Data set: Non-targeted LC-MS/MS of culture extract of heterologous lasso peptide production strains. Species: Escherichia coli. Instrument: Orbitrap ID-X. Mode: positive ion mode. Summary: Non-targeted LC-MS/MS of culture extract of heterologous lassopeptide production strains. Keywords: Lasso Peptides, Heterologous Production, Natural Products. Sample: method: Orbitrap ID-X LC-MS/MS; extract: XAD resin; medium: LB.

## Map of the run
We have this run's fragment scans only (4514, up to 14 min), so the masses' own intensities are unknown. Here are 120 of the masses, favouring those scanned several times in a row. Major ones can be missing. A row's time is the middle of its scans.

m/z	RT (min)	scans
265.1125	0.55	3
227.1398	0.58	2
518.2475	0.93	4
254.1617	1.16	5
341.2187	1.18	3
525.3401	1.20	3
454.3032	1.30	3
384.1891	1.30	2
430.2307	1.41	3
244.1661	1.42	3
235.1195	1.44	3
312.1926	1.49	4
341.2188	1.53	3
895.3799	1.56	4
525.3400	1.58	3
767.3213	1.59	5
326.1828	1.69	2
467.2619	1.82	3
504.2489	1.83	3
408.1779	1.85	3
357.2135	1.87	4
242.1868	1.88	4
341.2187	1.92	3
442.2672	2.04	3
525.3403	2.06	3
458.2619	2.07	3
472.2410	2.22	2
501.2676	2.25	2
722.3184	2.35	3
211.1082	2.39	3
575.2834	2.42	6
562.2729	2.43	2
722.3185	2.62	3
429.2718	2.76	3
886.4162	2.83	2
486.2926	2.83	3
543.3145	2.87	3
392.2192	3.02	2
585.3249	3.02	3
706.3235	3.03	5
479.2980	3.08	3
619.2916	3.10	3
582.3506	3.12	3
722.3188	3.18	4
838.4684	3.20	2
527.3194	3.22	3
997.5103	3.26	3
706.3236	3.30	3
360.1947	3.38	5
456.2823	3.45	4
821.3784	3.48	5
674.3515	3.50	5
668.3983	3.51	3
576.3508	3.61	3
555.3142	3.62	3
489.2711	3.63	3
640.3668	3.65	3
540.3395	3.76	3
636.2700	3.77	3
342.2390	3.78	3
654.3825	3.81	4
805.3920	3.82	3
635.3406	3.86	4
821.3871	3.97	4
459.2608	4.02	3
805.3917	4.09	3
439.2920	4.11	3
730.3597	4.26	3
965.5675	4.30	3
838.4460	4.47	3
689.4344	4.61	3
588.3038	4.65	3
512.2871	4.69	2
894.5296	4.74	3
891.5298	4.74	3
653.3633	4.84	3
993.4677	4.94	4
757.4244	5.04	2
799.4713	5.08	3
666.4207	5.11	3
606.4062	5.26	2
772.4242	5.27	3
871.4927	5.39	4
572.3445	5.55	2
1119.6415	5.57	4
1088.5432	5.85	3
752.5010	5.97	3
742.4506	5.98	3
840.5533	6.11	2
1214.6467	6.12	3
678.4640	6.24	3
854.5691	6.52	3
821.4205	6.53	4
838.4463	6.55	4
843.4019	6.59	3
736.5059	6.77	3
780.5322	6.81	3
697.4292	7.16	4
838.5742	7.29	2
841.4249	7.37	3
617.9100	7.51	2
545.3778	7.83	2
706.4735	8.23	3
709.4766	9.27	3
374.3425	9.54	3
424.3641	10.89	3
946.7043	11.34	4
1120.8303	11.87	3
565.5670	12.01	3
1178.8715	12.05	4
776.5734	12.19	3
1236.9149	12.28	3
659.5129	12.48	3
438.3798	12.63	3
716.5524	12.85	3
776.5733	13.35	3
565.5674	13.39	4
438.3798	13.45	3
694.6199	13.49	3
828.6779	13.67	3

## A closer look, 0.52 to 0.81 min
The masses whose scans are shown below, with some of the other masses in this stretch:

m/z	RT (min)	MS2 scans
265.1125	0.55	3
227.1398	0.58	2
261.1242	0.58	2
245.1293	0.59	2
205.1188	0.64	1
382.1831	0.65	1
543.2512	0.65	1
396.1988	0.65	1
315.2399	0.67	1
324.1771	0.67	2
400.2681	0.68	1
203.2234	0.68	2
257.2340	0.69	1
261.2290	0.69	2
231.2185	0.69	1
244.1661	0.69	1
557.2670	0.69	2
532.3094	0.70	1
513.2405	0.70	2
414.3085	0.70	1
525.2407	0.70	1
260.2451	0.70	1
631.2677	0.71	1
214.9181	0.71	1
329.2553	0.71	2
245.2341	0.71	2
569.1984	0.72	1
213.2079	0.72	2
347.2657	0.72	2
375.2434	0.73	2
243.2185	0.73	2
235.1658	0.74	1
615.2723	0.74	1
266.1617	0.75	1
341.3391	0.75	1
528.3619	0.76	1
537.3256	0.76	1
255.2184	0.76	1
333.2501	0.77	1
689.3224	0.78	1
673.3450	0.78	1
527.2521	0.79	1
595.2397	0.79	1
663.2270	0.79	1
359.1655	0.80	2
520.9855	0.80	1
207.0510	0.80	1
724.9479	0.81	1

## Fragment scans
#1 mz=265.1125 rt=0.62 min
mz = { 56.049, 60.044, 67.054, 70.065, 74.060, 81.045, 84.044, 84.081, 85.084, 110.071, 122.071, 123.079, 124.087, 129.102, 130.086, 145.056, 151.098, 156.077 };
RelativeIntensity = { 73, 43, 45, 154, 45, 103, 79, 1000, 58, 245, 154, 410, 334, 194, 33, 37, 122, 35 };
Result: Best ion formula, uncertain: C12H17N4OS+.
Fragment ions: 56.049 C3H6N+; 60.044 C2H6NO+; 67.054 C5H7+ loss of C7H10N4OS; 70.065 C4H8N+ loss of C8H9N3OS; 74.060 C3H8NO+ loss of C9H9N3S; 81.045 C4H5N2+ loss of C8H12N2OS; 84.044 C4H6NO+ loss of C8H11N3S; 84.081 C5H10N+ loss of C7H7N3OS; 110.071 C5H8N3+ loss of C7H9NOS; 122.071 C6H8N3+ loss of C6H9NOS; 123.079 C6H9N3+•; 124.087 C6H10N3+ loss of C6H7NOS; 129.102 C6H13N2O+ loss of C6H4N2S; 151.098 C7H11N4+ loss of C5H6OS

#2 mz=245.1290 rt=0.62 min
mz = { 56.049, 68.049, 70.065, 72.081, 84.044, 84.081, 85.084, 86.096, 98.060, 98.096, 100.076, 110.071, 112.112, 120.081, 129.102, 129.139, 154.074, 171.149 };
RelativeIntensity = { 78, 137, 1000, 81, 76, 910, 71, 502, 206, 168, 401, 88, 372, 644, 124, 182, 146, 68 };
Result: Likely cyclo(L-Phe-D-Pro), O=C1NC(Cc2ccccc2)C(=O)N2CCCC12 or a close isomer (C14H16N2O2, [M+H]+). Likely class: Carboxylic acids and derivatives.
Fragment ions: 56.049 C3H6N+ loss of C11H11NO2; 68.049 C4H6N+ loss of C10H11NO2; 70.065 C4H8N+ loss of C10H9NO2; 72.081 C4H10N+ loss of C10H7NO2; 84.044 C4H6NO+ loss of C10H11NO; 84.081 C5H10N+ loss of C9H7NO2; 86.096 C5H12N+ loss of C9H5NO2; 98.060 C5H8NO+ loss of C9H9NO; 98.096 C6H12N+ loss of C8H5NO2; 100.076 C5H10NO+ loss of C9H7NO; 120.081 C8H10N+ loss of C6H7NO2; 129.102 C6H13N2O+ loss of C8H4O; 154.074 C7H10N2O2+•

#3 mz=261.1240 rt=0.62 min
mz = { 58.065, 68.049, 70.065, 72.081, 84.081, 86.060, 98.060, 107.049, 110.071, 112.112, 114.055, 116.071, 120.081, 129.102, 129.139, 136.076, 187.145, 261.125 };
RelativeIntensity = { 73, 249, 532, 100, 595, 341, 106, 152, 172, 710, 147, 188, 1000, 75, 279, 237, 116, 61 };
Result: Composition C14H17N2O3+; not identified further.
Fragment ions: 58.065 C3H8N+; 68.049 C4H6N+ loss of C10H11NO3; 70.065 C4H8N+ loss of C10H9NO3; 72.081 C4H10N+ loss of C10H7NO3; 84.081 C5H10N+ loss of C9H7NO3; 86.060 C4H8NO+ loss of C10H9NO2; 98.060 C5H8NO+ loss of C9H9NO2; 107.049 C7H7O+ loss of C7H10N2O2; 114.055 C5H8NO2+ loss of C9H9NO; 116.071 C5H10NO2+ loss of C9H7NO; 120.081 C8H10N+ loss of C6H7NO3; 129.102 C6H13N2O+ loss of C8H4O2; 136.076 C8H10NO+ loss of C6H7NO2; 261.125 precursor

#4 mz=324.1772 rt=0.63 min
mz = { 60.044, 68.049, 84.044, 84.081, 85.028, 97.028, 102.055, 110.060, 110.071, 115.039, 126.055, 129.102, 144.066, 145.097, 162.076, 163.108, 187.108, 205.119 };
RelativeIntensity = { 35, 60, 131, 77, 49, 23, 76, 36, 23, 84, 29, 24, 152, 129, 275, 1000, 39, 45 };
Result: Ion C12H26N3O7+, likely [M+H]+ of C12H25N3O7; structure open.
Fragment ions: 68.049 C4H6N+; 84.044 C4H6NO+; 84.081 C5H10N+; 85.028 C4H5O2+; 102.055 C4H8NO2+; 115.039 C5H7O3+; 144.066 C6H10NO3+ loss of C6H16N2O4; 145.097 C6H13N2O2+ loss of C6H13NO5; 162.076 C6H12NO4+ loss of C6H14N2O3; 163.108 C6H15N2O3+ loss of C6H11NO4; 205.119 C8H17N2O4+ loss of C4H9NO3
Ranked candidates for C12H25N3O7 [M+H]+: 4-O-(6-Amino-6-deoxy-glucopyranosyl)-2-deoxy-streptamine, NCC1OC(OC2C(N)CC(N)C(O)C2O)C(O)C(O)C1O, p=0.27; Paromamine, NC1CC(N)C(OC2OC(CO)C(O)C(O)C2N)C(O)C1O, p=0.21; Tobramycin, fragment AB or degraded, NC1CC(N)C(OC2OC(CO)C(O)C(N)C2O)C(O)C1O, p=0.10; something else, p=0.42

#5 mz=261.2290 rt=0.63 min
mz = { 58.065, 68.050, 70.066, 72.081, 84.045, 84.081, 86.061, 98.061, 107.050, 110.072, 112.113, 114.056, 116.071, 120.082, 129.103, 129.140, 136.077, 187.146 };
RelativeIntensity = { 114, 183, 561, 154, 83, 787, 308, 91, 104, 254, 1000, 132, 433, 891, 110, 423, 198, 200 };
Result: Best ion formula, uncertain: C12H29N4O2+.
Fragment ions: 58.065 C3H8N+; 68.050 C4H6N+; 70.066 C4H8N+ loss of C8H21N3O2; 72.081 C4H10N+ loss of C8H19N3O2; 84.045 C4H6NO+; 84.081 C5H10N+ loss of C7H19N3O2; 86.061 C4H8NO+ loss of C8H21N3O; 98.061 C5H8NO+; 107.050 C7H7O+; 110.072 C5H8N3+; 112.113 C7H14N+ loss of C5H15N3O2; 114.056 C5H8NO2+; 116.071 C5H10NO2+ loss of C7H19N3; 120.082 C8H10N+; 129.103 C6H13N2O+ loss of C6H16N2O; 129.140 C7H17N2+ loss of C5H12N2O2; 136.077 C8H10NO+
Ranked candidates for C12H28N4O2 [M+H]+: NCCCNCCCCNCCCNCC(=O)O, p=0.06; NCCCNCCCCNCCCNC(=O)CO (in silico), p=0.05; something else, p=0.89

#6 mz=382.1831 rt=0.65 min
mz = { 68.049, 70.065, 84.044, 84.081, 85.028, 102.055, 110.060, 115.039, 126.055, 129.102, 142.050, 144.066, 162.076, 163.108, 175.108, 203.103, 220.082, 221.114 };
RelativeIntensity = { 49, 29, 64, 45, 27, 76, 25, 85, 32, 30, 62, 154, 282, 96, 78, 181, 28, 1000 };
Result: Best ion formula, uncertain: C14H28N3O9+.
Fragment ions: 68.049 C4H6N+; 84.044 C4H6NO+; 84.081 C5H10N+; 102.055 C4H8NO2+; 115.039 C5H7O3+; 142.050 C6H8NO3+; 144.066 C6H10NO3+; 162.076 C6H12NO4+; 163.108 C6H15N2O3+; 175.108 C7H15N2O3+; 203.103 C8H15N2O4+ loss of C6H13NO5; 221.114 C8H17N2O5+ loss of C6H11NO4

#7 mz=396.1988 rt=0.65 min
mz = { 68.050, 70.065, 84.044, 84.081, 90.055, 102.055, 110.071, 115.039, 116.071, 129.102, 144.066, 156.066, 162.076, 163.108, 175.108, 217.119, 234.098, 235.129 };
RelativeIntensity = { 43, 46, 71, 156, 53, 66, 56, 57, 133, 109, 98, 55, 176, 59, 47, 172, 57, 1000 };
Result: Formula candidates: C15H30N3O9+, score 0.66. If C15H30N3O9+: fragment formulas: 235.129 C9H19N2O5+, 234.098 C9H16NO6+, 217.119 C9H17N2O4+, 175.108 C7H15N2O3+, 163.108 C6H15N2O3+, 162.076 C6H12NO4+, 156.066 C7H10NO3+, 144.066 C6H10NO3+, 129.102 C6H13N2O+, 116.071 C5H10NO2+, 115.039 C5H7O3+, 110.071 C5H8N3+, 102.055 C4H8NO2+, 90.055 C3H8NO2+, 84.081 C5H10N+, 84.044 C4H6NO+, 70.065 C4H8N+, 68.050 C4H6N+. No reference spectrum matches.

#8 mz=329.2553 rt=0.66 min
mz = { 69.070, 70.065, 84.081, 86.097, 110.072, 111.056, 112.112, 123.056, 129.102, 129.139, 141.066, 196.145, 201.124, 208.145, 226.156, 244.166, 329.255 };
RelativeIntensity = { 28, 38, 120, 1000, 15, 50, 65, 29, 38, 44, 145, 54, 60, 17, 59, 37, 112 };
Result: Best ion formula, uncertain: C16H33N4O3+.
Fragment ions: 84.081 C5H10N+; 86.097 C5H12N+; 111.056 C5H7N2O+; 112.112 C7H14N+; 129.139 C7H17N2+; 141.066 C6H9N2O2+ loss of C10H24N2O; 196.145 C10H18N3O+ loss of C6H15NO2; 201.124 C9H17N2O3+ loss of C7H16N2; 226.156 C11H20N3O2+ loss of C5H13NO; 329.255 precursor

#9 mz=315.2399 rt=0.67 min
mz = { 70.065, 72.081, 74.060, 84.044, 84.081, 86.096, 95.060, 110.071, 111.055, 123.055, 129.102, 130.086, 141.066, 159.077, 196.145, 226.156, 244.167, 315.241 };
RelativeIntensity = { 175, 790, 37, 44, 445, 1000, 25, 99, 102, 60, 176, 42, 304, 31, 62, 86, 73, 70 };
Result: Formula candidates: C15H31N4O3+, score 0.67. The first would be C15H30N4O3 as [M+H]+. If C15H31N4O3+: fragment formulas: 244.167 C11H22N3O3+, 226.156 C11H20N3O2+, 196.145 C10H18N3O+, 141.066 C6H9N2O2+, 130.086 C6H12NO2+, 129.102 C6H13N2O+, 123.055 C6H7N2O+, 111.055 C5H7N2O+, 110.071 C5H8N3+, 86.096 C5H12N+, 84.081 C5H10N+, 84.044 C4H6NO+, 72.081 C4H10N+, 70.065 C4H8N+. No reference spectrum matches. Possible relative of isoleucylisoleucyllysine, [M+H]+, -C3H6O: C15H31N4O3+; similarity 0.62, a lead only.

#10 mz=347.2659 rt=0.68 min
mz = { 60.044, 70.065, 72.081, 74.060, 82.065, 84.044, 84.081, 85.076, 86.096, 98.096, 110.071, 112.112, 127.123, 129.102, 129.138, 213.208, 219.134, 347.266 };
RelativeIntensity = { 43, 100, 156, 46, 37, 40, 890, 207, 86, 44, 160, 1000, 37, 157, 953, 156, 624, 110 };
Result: Small ions: 129.138 C7H17N2+, 112.112 C7H14N+, 110.071 C5H8N3+, 86.096 C5H12N+, 85.076 C4H9N2+, 84.081 C5H10N+, 72.081 C4H10N+, 70.065 C4H8N+. Formula candidates: C16H35N4O4+, score 0.31. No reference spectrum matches.

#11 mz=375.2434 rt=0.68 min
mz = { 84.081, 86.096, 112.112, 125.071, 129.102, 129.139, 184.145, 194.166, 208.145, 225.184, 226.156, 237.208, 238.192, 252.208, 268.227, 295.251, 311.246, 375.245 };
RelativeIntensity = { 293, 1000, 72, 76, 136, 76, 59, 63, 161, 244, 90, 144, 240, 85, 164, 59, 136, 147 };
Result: Small ions: 129.139 C7H17N2+, 129.102 C6H13N2O+, 125.071 C6H9N2O+, 112.112 C7H14N+, 86.096 C5H12N+, 84.081 C5H10N+. Formula candidates: C17H35N4O3S+, score 0.34. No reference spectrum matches.

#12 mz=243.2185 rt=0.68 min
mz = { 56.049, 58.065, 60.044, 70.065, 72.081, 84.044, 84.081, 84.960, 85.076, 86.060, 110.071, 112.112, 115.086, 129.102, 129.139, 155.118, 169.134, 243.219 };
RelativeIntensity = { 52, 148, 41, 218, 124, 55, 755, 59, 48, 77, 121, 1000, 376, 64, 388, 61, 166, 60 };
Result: Best ion formula, uncertain: C12H27N4O+.
Fragment ions: 56.049 C3H6N+ loss of C9H21N3O; 58.065 C3H8N+ loss of C9H19N3O; 60.044 C2H6NO+ loss of C10H21N3; 70.065 C4H8N+ loss of C8H19N3O; 72.081 C4H10N+ loss of C8H17N3O; 84.044 C4H6NO+ loss of C8H21N3; 84.081 C5H10N+ loss of C7H17N3O; 85.076 C4H9N2+ loss of C8H18N2O; 86.060 C4H8NO+ loss of C8H19N3; 110.071 C5H8N3+; 112.112 C7H14N+ loss of C5H13N3O; 115.086 C5H11N2O+ loss of C7H16N2; 129.102 C6H13N2O+ loss of C6H14N2; 129.139 C7H17N2+ loss of C5H10N2O; 155.118 C8H15N2O+ loss of C4H12N2; 169.134 C9H17N2O+ loss of C3H10N2; 243.219 precursor

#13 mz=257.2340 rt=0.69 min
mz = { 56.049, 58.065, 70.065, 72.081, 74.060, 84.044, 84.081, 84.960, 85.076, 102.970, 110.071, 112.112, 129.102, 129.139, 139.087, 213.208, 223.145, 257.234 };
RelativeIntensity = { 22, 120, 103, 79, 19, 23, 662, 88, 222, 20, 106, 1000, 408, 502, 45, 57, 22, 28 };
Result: Small ions: 129.139 C7H17N2+, 129.102 C6H13N2O+, 112.112 C7H14N+, 85.076 C4H9N2+, 84.081 C5H10N+, 72.081 C4H10N+, 70.065 C4H8N+, 58.065 C3H8N+. Formula candidates: C13H29N4O+, score 0.31. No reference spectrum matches. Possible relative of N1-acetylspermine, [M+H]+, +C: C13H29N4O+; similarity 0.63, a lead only.

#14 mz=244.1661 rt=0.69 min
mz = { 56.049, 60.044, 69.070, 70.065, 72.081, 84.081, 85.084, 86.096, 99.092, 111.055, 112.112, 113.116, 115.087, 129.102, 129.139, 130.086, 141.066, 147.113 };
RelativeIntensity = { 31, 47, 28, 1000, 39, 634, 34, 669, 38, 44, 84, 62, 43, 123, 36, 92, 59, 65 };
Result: Ion C11H22N3O3+, likely [M+H]+ of C11H21N3O3; structure open.
Fragment ions: 60.044 C2H6NO+ loss of C9H16N2O2; 70.065 C4H8N+ loss of C7H14N2O3; 84.081 C5H10N+ loss of C6H12N2O3; 86.096 C5H12N+ loss of C6H10N2O3; 111.055 C5H7N2O+ loss of C6H15NO2; 112.112 C7H14N+ loss of C4H8N2O3; 115.087 C5H11N2O+ loss of C6H11NO2; 129.102 C6H13N2O+ loss of C5H9NO2; 130.086 C6H12NO2+ loss of C5H10N2O; 141.066 C6H9N2O2+ loss of C5H13NO; 147.113 C6H15N2O2+ loss of C5H7NO
Ranked candidates for C11H21N3O3 [M+H]+: Lysylproline, NCCCCC(N)C(=O)N1CCCC1C(=O)O, p=0.06; prolyllysine, NCCCCC(NC(=O)C1CCCN1)C(=O)O, p=0.05; something else, p=0.89

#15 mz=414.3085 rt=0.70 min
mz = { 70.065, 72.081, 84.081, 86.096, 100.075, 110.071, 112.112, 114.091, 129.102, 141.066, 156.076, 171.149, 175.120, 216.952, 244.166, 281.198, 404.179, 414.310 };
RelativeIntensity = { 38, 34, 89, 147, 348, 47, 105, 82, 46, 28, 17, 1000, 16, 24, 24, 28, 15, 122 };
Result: Small ions: 171.149 C9H19N2O+, 112.112 C7H14N+, 86.096 C5H12N+, 84.081 C5H10N+. Formula candidates: C20H40N5O4+, score 0.25. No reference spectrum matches.

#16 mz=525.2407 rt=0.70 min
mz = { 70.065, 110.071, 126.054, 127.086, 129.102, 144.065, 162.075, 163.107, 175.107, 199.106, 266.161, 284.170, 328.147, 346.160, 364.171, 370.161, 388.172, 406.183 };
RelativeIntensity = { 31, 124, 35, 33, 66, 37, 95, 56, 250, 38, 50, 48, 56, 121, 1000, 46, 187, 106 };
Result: Best ion formula, uncertain: C20H37N4O12+. Another ion of the same compound would help confirm this.
Fragment ions: 110.071 C5H8N3+; 129.102 C6H13N2O+; 162.075 C6H12NO4+; 163.107 C6H15N2O3+; 175.107 C7H15N2O3+; 266.161 C11H24NO6+; 284.170 C11H26NO7+; 346.160 C14H24N3O7+ loss of C6H13NO5; 364.171 C14H26N3O8+ loss of C6H11NO4; 388.172 C16H26N3O8+ loss of C4H11NO4; 406.183 C16H28N3O9+ loss of C4H9NO3

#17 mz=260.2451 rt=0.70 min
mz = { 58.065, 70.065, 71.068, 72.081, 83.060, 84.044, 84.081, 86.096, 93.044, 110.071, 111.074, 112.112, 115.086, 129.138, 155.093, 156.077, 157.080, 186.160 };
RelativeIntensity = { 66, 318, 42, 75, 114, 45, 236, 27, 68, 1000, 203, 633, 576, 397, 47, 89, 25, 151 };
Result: Tentatively NCCCNCCCCNCCCNC(=O)CN or a related isomer (C12H29N5O, [M+H]+). Likely class: Carboxylic acids and derivatives.
Fragment ions: 58.065 C3H8N+; 70.065 C4H8N+ loss of C8H22N4O; 72.081 C4H10N+ loss of C8H20N4O; 83.060 C4H7N2+; 84.044 C4H6NO+; 84.081 C5H10N+ loss of C7H20N4O; 93.044 C5H5N2+; 110.071 C5H8N3+; 112.112 C7H14N+ loss of C5H16N4O; 115.086 C5H11N2O+ loss of C7H19N3; 129.138 C7H17N2+ loss of C5H13N3O; 186.160 C9H20N3O+ loss of C3H10N2
Ranked candidates for C12H29N5O [M+H]+: NCCCNCCCCNCCCNC(=O)CN, p=0.37; something else, p=0.63

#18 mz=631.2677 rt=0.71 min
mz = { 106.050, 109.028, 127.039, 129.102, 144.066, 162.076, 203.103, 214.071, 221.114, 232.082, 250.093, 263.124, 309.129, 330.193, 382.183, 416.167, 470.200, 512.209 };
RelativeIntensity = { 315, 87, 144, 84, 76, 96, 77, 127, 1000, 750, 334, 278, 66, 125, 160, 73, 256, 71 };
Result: Small ions: 144.066 C6H10NO3+, 106.050 C3H8NO3+. Formula: undetermined. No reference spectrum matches.

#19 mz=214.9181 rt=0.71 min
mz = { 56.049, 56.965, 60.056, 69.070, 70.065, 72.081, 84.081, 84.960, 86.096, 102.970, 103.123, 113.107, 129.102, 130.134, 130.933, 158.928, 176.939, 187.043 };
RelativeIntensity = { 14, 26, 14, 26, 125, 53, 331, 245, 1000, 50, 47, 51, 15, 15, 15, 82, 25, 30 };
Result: Reads as inorganic or metal-containing ion. A better scan would help confirm this.

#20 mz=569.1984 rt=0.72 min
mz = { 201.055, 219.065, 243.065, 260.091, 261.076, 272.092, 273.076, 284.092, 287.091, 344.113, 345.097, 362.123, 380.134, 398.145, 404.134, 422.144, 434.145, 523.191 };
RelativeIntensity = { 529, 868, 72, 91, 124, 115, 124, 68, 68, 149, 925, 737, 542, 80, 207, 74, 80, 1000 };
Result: Neutral losses: CH2O2 to 523.191. Formula candidates: C25H33N2O13+, score 0.84. If C25H33N2O13+: peaks explained: 523.191 C24H31N2O11+, 434.145 C21H24NO9+, 422.144 C20H24NO9+, 404.134 C20H22NO8+, 398.145 C18H24NO9+, 380.134 C18H22NO8+, 362.123 C18H20NO7+, 345.097 C18H17O7+, 344.113 C18H18NO6+, 287.091 C16H15O5+, 284.092 C16H14NO4+, 273.076 C15H13O5+, 272.092 C15H14NO4+, 261.076 C14H13O5+, 260.091 C14H14NO4+, 243.065 C14H11O4+, 219.065 C12H11O4+, 201.055 C12H9O3+. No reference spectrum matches.

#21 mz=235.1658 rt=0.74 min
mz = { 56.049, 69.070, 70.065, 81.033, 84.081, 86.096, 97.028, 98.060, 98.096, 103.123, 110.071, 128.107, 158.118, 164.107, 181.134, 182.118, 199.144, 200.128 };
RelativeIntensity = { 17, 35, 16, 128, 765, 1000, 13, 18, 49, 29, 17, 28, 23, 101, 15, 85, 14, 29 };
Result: Ion C10H23N2O4+, likely [M+H]+ of C10H22N2O4; structure open.
Fragment ions: 81.033 C5H5O+; 84.081 C5H10N+ loss of C5H13NO4; 86.096 C5H12N+ loss of C5H11NO4; 98.096 C6H12N+ loss of C4H11NO4; 164.107 C10H14NO+; 182.118 C10H16NO2+ loss of 2 H2O + NH3
Ranked candidates for C10H22N2O4 [M+H]+: 1-(5-aminopentylamino)-3,4,5-trihydroxypentan-2-one, NCCCCCNCC(=O)C(O)C(O)CO, p=0.39; NCCCCCNCC1OC(O)C(O)C1O (in silico), p=0.03; something else, p=0.58

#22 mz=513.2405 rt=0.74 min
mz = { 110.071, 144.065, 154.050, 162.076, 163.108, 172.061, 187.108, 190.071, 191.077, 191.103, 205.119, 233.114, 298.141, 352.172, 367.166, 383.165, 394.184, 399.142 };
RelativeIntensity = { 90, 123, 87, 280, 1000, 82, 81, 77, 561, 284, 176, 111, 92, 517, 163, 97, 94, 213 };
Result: Ion C19H37N4O12+, likely [M+H]+ of C19H36N4O12; structure open.
Fragment ions: 110.071 C5H8N3+; 144.065 C6H10NO3+; 154.050 C7H8NO3+; 162.076 C6H12NO4+; 163.108 C6H15N2O3+; 172.061 C7H10NO4+; 187.108 C8H15N2O3+; 190.071 C7H12NO5+; 191.077 C5H11N4O4+; 191.103 C7H15N2O4+; 205.119 C8H17N2O4+; 233.114 C9H17N2O5+; 352.172 C13H26N3O8+ loss of C6H11NO4; 383.165 C14H27N2O10+ loss of C5H10N2O2

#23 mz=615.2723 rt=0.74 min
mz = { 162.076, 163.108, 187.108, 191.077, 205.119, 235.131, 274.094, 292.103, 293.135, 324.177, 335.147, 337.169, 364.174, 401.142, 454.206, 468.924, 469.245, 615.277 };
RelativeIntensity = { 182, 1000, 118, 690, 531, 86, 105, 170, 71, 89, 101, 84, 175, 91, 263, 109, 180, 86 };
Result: Ion C23H43N4O15+, likely [M+H]+ of C23H42N4O15; structure open.
Fragment ions: 162.076 C6H12NO4+; 163.108 C6H15N2O3+; 187.108 C8H15N2O3+; 191.077 C5H11N4O4+; 205.119 C8H17N2O4+; 274.094 C14H14N2O4+•; 292.103 C11H18NO8+; 293.135 C11H21N2O7+; 324.177 C12H26N3O7+; 335.147 C13H23N2O8+; 401.142 C13H25N2O12+; 615.277 precursor

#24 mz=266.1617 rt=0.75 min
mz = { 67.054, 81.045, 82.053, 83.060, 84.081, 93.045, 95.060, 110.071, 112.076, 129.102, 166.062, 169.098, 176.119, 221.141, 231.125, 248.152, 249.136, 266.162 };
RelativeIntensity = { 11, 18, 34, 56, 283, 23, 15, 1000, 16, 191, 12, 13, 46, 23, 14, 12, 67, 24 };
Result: Composition C12H20N5O2+; not identified further.
Fragment ions: 83.060 C4H7N2+ loss of C8H13N3O2; 84.081 C5H10N+ loss of C7H10N4O2; 110.071 C5H8N3+ loss of C7H12N2O2; 129.102 C6H13N2O+ loss of C6H7N3O; 176.119 C10H14N3+ loss of C2H6N2O2; 249.136 C12H17N4O2+ loss of NH3; 266.162 precursor

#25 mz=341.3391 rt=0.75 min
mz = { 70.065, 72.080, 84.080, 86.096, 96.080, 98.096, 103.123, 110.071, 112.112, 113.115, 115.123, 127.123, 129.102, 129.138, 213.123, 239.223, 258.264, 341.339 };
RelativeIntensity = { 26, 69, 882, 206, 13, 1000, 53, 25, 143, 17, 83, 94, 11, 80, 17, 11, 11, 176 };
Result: Small ions: 129.138 C7H17N2+, 127.123 C7H15N2+, 115.123 C6H15N2+, 112.112 C7H14N+, 103.123 C5H15N2+, 98.096 C6H12N+, 86.096 C5H12N+, 84.080 C5H10N+, 72.080 C4H10N+. Formula candidates: C18H41N6+, score 0.18. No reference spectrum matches.

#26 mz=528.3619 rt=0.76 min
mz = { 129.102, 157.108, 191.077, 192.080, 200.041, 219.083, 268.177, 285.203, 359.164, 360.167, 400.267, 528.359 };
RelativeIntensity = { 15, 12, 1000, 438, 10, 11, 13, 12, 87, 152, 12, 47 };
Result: Best ion formula, uncertain: C23H46N9O5+. A better scan would help confirm this.

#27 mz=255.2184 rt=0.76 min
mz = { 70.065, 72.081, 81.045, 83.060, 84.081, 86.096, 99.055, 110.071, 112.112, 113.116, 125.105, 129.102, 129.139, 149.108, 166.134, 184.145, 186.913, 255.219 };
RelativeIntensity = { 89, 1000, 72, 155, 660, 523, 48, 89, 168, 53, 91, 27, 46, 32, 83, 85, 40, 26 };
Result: Best ion formula, uncertain: C13H27N4O+.
Fragment ions: 70.065 C4H8N+ loss of C9H19N3O; 72.081 C4H10N+ loss of C9H17N3O; 81.045 C4H5N2+ loss of C9H22N2O; 83.060 C4H7N2+ loss of C9H20N2O; 84.081 C5H10N+ loss of C8H17N3O; 86.096 C5H12N+ loss of C8H15N3O; 99.055 C4H7N2O+ loss of C9H20N2; 110.071 C5H8N3+ loss of C8H19NO; 112.112 C7H14N+ loss of C6H13N3O; 129.139 C7H17N2+ loss of C6H10N2O; 166.134 C9H16N3+ loss of C4H11NO; 184.145 C9H18N3O+ loss of C4H9N; 255.219 precursor

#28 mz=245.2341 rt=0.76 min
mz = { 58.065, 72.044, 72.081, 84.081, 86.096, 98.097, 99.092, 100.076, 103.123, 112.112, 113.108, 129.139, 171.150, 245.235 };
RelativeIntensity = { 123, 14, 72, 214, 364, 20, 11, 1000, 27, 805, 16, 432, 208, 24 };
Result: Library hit: N1-acetylspermine; C12H28N4O; [M+H]+; CC(=O)NCCCNCCCCNCCCN.
Fragment ions: 58.065 C3H8N+ loss of C9H21N3O; 72.044 C3H6NO+ loss of C9H23N3; 72.081 C4H10N+ loss of C8H19N3O; 84.081 C5H10N+ loss of C7H19N3O; 99.092 C5H11N2+ loss of C7H18N2O; 100.076 C5H10NO+ from *CCCNC(C)=O; 112.112 C7H14N+ loss of C5H15N3O; 129.139 C7H17N2+ from *CCCCNCCCN; 171.150 C9H19N2O+ from *CCCCNCCCNC(C)=O; 245.235 precursor

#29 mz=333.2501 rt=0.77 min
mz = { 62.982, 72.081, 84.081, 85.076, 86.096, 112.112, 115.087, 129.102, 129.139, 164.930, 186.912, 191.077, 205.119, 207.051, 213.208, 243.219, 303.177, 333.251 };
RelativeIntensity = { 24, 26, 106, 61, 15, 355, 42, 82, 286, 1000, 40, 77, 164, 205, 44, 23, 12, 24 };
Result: Small ions: 129.139 C7H17N2+, 129.102 C6H13N2O+, 112.112 C7H14N+, 85.076 C4H9N2+, 84.081 C5H10N+. Formula: undetermined. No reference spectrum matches.

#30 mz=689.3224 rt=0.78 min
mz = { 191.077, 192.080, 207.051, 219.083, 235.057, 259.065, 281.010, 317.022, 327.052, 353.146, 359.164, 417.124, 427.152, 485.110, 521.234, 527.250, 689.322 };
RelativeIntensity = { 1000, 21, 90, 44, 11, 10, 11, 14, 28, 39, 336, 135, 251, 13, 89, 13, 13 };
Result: Formula candidates: C38H49N4O4S2+, score 0.10. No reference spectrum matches.

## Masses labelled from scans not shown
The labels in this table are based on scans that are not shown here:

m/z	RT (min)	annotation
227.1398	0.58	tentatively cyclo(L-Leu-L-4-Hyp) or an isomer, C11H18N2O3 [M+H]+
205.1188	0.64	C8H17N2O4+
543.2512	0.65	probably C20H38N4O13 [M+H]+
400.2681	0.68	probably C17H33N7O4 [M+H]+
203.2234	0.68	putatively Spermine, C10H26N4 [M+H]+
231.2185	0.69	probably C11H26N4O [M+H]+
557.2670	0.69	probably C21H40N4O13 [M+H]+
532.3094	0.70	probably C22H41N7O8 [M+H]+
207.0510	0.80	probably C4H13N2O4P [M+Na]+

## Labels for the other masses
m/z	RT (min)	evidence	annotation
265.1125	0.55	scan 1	tentatively C12H17N4OS+
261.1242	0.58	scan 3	C14H17N2O3+
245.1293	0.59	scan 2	likely cyclo(L-Phe-D-Pro) or an isomer, C14H16N2O2 [M+H]+
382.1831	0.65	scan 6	tentatively C14H28N3O9+
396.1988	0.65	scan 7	unassigned
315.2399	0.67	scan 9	unassigned
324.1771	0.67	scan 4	probably C12H25N3O7 [M+H]+
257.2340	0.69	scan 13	unassigned
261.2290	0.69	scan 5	tentatively C12H29N4O2+
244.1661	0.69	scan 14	probably C11H21N3O3 [M+H]+
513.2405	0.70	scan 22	probably C19H36N4O12 [M+H]+
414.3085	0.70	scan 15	unassigned
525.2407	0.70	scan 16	tentatively C20H37N4O12+
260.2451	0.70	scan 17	tentatively NCCCNCCCCNCCCNC(=O)CN or an isomer, C12H29N5O [M+H]+
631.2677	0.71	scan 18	unassigned
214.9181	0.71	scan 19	probably an inorganic or metal-containing ion
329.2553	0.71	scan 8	tentatively C16H33N4O3+
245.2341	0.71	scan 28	putatively N1-acetylspermine, C12H28N4O [M+H]+
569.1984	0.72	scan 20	unassigned
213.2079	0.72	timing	probably [M+H-H2O]+ of the molecule that gives 231.2185 (C11H26N4O)
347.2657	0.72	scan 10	unassigned
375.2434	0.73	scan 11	unassigned
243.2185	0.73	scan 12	tentatively C12H27N4O+
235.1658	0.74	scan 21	probably C10H22N2O4 [M+H]+
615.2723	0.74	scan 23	probably C23H42N4O15 [M+H]+
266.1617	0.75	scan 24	C12H20N5O2+
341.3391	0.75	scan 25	unassigned
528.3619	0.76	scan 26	tentatively C23H46N9O5+
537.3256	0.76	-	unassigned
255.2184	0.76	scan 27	tentatively C13H27N4O+
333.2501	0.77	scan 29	unassigned
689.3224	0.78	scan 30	unassigned
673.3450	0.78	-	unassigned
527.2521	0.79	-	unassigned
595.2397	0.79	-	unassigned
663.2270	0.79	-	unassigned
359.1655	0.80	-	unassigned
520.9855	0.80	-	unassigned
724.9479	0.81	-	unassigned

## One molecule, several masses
- At 0.69 min, 2 masses probably come from one molecule, C11H26N4O: 231.2185 [M+H]+ and 213.2079 [M+H-H2O]+.